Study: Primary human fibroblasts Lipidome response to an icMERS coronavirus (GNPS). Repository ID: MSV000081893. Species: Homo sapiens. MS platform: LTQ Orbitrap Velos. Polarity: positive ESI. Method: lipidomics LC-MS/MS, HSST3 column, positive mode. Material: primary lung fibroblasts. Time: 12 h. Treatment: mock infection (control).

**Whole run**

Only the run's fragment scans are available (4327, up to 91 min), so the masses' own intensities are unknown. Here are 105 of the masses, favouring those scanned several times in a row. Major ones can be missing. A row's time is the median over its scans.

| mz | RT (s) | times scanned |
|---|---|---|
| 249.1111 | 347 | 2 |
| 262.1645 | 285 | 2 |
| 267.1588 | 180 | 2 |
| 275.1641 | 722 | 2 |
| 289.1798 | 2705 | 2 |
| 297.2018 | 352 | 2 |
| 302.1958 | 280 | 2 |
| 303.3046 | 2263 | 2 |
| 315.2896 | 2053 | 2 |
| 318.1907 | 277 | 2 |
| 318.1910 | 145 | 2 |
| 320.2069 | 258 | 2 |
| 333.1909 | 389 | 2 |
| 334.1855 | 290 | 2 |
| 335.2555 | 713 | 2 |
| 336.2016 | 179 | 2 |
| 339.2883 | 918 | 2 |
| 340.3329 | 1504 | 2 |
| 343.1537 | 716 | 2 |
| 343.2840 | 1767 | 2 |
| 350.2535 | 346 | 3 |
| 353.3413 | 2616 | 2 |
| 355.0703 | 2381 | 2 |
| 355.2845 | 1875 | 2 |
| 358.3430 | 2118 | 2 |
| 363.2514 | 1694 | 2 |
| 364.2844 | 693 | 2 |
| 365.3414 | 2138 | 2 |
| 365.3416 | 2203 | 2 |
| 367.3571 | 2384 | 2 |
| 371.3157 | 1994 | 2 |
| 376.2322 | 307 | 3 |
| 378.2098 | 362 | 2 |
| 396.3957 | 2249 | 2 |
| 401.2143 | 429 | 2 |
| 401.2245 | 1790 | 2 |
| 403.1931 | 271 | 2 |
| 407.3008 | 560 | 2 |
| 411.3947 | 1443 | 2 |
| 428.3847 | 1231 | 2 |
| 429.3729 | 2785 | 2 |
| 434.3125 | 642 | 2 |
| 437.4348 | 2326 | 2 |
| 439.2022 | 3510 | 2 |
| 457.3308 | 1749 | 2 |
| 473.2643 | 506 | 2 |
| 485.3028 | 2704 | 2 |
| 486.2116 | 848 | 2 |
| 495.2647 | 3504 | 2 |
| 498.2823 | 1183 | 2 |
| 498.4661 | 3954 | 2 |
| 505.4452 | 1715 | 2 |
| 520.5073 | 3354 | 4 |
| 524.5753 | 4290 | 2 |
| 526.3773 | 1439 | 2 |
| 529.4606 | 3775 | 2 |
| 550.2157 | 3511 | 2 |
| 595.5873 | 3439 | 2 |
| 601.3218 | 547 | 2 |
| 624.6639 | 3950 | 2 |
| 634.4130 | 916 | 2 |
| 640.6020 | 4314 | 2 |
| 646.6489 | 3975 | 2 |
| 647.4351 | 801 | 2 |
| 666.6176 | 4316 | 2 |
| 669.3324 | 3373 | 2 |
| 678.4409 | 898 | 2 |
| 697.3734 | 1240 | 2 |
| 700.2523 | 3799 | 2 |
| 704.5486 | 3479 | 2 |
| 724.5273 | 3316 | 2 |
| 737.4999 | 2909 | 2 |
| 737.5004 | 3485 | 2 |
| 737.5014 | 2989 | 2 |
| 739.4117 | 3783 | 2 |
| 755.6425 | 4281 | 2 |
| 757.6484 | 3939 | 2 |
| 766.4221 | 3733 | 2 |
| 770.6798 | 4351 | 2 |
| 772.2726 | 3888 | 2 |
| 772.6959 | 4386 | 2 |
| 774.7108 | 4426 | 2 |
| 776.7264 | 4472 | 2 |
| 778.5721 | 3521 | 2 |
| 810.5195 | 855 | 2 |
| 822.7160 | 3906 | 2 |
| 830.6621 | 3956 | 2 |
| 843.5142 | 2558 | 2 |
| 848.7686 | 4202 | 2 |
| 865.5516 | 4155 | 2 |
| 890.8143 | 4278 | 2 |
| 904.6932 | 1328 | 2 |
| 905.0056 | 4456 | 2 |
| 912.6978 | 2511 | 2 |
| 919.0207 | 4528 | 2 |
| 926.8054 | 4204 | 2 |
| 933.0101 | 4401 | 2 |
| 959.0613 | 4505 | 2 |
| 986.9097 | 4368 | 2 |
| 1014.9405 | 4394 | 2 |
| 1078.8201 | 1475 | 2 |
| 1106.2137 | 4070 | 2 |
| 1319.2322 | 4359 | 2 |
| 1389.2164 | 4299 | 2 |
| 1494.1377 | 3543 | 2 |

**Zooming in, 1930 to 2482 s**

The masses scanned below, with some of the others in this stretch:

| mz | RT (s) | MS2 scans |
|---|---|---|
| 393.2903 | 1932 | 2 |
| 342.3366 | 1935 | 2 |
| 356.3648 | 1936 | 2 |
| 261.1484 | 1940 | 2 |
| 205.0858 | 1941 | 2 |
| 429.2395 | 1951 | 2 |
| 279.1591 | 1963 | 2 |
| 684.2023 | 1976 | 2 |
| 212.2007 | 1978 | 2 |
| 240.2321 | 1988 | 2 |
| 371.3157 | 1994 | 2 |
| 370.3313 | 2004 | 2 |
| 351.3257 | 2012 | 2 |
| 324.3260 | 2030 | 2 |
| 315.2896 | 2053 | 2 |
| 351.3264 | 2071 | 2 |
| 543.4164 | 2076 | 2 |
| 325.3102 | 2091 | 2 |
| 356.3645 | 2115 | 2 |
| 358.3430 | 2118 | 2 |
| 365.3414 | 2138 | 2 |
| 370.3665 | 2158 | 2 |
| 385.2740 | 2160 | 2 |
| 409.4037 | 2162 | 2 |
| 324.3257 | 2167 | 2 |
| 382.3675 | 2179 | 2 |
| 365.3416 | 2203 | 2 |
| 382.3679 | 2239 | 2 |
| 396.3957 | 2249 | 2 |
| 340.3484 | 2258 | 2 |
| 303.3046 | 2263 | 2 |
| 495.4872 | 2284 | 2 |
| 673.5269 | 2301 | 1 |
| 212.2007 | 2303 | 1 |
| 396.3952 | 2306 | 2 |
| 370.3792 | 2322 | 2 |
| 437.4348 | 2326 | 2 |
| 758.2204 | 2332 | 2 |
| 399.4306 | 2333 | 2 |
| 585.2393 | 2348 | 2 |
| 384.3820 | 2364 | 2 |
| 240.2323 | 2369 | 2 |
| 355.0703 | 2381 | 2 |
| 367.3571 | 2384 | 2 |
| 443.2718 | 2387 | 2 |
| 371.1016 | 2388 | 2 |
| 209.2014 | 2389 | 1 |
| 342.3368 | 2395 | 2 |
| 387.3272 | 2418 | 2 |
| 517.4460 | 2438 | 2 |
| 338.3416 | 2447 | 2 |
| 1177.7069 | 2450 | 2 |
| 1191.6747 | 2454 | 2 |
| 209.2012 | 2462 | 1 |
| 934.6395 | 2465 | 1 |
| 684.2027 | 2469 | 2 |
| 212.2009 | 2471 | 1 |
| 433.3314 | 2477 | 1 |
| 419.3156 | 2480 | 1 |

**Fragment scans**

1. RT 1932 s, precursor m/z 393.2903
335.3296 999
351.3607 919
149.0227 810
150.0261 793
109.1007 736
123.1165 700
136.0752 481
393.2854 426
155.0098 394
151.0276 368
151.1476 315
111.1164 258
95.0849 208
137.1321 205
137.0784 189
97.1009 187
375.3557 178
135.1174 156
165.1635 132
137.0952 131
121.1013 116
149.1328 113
By mass alone: 151.1476 C11H19+, 123.1165 C9H15+, 111.1164 C8H15+, 109.1007 C8H13+, 95.0849 C7H11+. No confident formula. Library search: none.

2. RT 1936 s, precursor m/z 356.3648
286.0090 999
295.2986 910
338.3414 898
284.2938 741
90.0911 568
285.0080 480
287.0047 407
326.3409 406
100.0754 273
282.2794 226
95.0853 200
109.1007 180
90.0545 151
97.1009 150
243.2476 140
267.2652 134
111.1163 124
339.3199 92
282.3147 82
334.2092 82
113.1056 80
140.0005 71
By mass alone: 109.1007 C8H13+, 97.1009 C7H13+, 95.0853 C7H11+, 90.0911 C4H12NO+, 90.0545 C3H8NO2+. No confident formula. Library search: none.

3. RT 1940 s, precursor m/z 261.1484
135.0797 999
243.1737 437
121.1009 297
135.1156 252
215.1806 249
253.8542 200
Tentative composition C16H21O3+.

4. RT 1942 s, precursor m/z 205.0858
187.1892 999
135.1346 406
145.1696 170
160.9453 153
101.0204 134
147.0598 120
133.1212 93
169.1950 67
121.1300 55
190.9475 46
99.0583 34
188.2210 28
The ion is C12H13O3+. A better scan would help confirm this. Much of the strong signal is not assigned to this ion.

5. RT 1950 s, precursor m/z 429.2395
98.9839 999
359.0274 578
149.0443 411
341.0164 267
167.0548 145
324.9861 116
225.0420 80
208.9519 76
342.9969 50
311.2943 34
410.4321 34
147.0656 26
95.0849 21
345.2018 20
Likely siloxane background ion.

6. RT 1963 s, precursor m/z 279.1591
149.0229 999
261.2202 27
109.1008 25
[M+H]+ of C16H22O4; a weak lead is Dibutyl phthalate, CCCCOC(=O)c1ccccc1C(=O)OCCCC or something close to it. Class: Benzene and substituted derivatives.

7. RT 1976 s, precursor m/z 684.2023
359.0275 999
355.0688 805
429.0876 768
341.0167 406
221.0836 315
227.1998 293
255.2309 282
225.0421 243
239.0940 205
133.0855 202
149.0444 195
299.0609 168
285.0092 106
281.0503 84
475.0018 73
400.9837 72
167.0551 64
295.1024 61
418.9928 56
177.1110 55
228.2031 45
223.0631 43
Likely siloxane background ion.

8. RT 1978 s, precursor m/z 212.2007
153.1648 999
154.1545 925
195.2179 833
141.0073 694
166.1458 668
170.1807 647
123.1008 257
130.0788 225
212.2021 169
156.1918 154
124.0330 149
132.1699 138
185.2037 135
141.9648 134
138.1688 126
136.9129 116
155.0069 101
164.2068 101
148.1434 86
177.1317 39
Tentative composition C13H26NO+. Much of the strong signal is not assigned to this ion.

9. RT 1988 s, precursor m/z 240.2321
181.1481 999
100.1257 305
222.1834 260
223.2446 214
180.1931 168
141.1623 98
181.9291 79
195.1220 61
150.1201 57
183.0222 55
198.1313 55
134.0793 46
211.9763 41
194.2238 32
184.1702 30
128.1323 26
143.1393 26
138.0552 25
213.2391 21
Tentative composition C15H30NO+. Much of the strong signal is not assigned to this ion.

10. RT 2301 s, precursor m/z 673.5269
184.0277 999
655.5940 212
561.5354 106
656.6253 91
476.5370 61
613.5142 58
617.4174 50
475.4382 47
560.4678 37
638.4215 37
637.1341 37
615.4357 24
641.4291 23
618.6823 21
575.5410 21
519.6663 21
Tentative composition C37H74N2O6P+.

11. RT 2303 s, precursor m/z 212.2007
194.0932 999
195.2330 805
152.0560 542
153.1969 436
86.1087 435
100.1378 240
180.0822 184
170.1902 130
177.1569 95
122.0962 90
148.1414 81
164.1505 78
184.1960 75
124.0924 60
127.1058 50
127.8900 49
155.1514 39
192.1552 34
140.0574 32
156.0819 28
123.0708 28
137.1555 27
Precursor loses C2H2O to 170.1902. Tentative composition C13H26NO+. Much of the strong signal is not assigned to this ion.

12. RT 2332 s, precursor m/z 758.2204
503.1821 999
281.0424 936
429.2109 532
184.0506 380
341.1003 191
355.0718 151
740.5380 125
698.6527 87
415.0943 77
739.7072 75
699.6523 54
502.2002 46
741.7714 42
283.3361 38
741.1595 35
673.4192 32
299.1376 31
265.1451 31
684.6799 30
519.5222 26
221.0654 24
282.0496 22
Likely siloxane background ion. A better scan would help confirm this.

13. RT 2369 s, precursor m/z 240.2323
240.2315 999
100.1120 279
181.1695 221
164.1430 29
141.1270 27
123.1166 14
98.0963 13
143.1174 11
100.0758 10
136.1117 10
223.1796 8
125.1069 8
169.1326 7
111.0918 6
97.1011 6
Tentative composition C15H30NO+.

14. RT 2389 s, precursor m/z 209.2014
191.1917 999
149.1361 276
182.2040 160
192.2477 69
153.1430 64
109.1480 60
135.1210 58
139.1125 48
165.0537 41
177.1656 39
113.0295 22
Tentative composition C13H25N2+. A better scan would help confirm this.

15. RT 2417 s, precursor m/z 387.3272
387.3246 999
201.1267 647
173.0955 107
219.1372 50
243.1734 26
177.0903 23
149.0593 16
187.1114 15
Tentative composition C26H43O2+.

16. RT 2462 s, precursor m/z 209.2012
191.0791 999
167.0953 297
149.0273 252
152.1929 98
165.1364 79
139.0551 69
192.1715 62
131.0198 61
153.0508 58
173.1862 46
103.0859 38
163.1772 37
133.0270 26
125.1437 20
The ion is C13H25N2+. A better scan would help confirm this. Much of the strong signal is not assigned to this ion.

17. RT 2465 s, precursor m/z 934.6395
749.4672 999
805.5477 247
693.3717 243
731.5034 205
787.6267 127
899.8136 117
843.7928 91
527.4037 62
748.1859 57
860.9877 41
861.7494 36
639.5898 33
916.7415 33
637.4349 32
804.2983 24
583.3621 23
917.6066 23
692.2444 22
Tentative composition C56H88NO10+. A better scan would help confirm this.

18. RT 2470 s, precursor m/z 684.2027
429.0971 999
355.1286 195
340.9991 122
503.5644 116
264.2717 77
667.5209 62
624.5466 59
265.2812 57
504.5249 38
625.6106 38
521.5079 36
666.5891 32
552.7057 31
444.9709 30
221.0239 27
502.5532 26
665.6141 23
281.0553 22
Likely siloxane background ion. A better scan would help confirm this.

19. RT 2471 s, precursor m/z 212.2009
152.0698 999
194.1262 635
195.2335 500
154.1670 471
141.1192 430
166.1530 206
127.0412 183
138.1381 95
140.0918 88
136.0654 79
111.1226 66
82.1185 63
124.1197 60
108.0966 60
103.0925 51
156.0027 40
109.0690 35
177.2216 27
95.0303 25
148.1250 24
Tentative composition C13H26NO+. Much of the strong signal is not assigned to this ion.

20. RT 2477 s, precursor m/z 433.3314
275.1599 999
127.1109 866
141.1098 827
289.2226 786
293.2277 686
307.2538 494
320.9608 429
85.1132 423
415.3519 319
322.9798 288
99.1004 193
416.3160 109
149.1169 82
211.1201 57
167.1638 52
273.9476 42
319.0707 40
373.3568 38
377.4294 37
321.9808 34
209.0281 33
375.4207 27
Tentative composition C27H45O4+. Much of the strong signal is not assigned to this ion.

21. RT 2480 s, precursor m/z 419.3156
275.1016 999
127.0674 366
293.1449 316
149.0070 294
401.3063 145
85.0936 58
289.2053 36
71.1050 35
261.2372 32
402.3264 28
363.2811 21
Precursor loses H2O to 401.3063. The ion is C26H43O4+. A better scan would help confirm this. Much of the strong signal is not assigned to this ion.

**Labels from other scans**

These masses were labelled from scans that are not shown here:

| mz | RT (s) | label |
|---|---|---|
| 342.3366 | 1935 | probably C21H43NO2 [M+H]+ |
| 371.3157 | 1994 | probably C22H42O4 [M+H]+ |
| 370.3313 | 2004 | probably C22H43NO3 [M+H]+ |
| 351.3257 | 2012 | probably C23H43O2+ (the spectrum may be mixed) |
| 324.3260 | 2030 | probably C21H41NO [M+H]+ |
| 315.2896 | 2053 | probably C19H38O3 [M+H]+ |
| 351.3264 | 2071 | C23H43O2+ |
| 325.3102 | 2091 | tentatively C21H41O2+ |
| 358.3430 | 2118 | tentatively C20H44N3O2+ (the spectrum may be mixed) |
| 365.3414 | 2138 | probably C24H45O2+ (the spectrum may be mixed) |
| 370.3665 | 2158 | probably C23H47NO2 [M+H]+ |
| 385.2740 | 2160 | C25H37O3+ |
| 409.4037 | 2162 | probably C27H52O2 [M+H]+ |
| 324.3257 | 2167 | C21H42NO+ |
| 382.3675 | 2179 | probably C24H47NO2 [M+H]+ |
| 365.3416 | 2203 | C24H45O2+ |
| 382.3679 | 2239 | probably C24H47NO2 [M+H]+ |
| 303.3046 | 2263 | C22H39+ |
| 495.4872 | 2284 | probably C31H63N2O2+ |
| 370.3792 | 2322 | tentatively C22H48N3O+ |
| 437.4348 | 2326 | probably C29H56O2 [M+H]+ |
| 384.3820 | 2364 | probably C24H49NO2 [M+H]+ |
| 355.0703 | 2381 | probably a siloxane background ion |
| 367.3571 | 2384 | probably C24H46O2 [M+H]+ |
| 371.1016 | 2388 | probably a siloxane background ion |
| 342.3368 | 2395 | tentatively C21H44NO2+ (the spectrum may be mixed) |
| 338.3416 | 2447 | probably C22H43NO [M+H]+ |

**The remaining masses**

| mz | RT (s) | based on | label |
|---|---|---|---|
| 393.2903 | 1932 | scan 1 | not assigned |
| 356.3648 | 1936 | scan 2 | not assigned |
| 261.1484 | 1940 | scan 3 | tentatively C16H21O3+ |
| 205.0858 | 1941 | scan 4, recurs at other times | probably C12H13O3+ (the spectrum may be mixed) (perhaps background, or a peak's tail) |
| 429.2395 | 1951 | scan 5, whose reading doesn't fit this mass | not assigned |
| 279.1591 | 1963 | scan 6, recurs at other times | tentatively Dibutyl phthalate or an isomer, C16H22O4 [M+H]+, usually a lab contaminant (perhaps background, or a peak's tail) |
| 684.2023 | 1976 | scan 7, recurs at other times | probably a siloxane background ion (perhaps background, or a peak's tail) |
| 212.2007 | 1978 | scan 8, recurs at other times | tentatively C13H26NO+ (the spectrum may be mixed) (perhaps background, or a peak's tail) |
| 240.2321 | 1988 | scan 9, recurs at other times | tentatively C15H30NO+ (the spectrum may be mixed) (perhaps background, or a peak's tail) |
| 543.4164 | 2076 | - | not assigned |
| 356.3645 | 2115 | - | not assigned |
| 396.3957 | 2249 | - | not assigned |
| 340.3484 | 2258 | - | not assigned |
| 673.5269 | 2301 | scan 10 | tentatively C37H74N2O6P+ |
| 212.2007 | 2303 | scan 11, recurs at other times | tentatively C13H26NO+ (the spectrum may be mixed) (perhaps background, or a peak's tail) |
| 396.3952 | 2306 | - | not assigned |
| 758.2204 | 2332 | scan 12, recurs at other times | probably a siloxane background ion (perhaps background, or a peak's tail) |
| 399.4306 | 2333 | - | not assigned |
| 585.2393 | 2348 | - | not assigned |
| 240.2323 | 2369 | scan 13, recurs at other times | tentatively C15H30NO+ (perhaps background, or a peak's tail) |
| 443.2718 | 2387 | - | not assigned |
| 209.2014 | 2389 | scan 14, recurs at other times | tentatively C13H25N2+ (perhaps background, or a peak's tail) |
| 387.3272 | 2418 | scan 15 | tentatively C26H43O2+ |
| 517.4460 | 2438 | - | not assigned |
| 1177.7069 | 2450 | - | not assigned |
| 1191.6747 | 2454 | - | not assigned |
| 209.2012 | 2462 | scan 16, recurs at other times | probably C13H25N2+ (the spectrum may be mixed) (perhaps background, or a peak's tail) |
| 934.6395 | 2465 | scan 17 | tentatively C56H88NO10+ |
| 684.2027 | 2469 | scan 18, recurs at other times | probably a siloxane background ion (perhaps background, or a peak's tail) |
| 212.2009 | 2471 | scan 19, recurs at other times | tentatively C13H26NO+ (the spectrum may be mixed) (perhaps background, or a peak's tail) |
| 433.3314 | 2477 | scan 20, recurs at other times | tentatively C27H45O4+ (the spectrum may be mixed) (perhaps background, or a peak's tail) |
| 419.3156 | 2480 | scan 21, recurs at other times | probably C26H43O4+ (the spectrum may be mixed) (perhaps background, or a peak's tail) |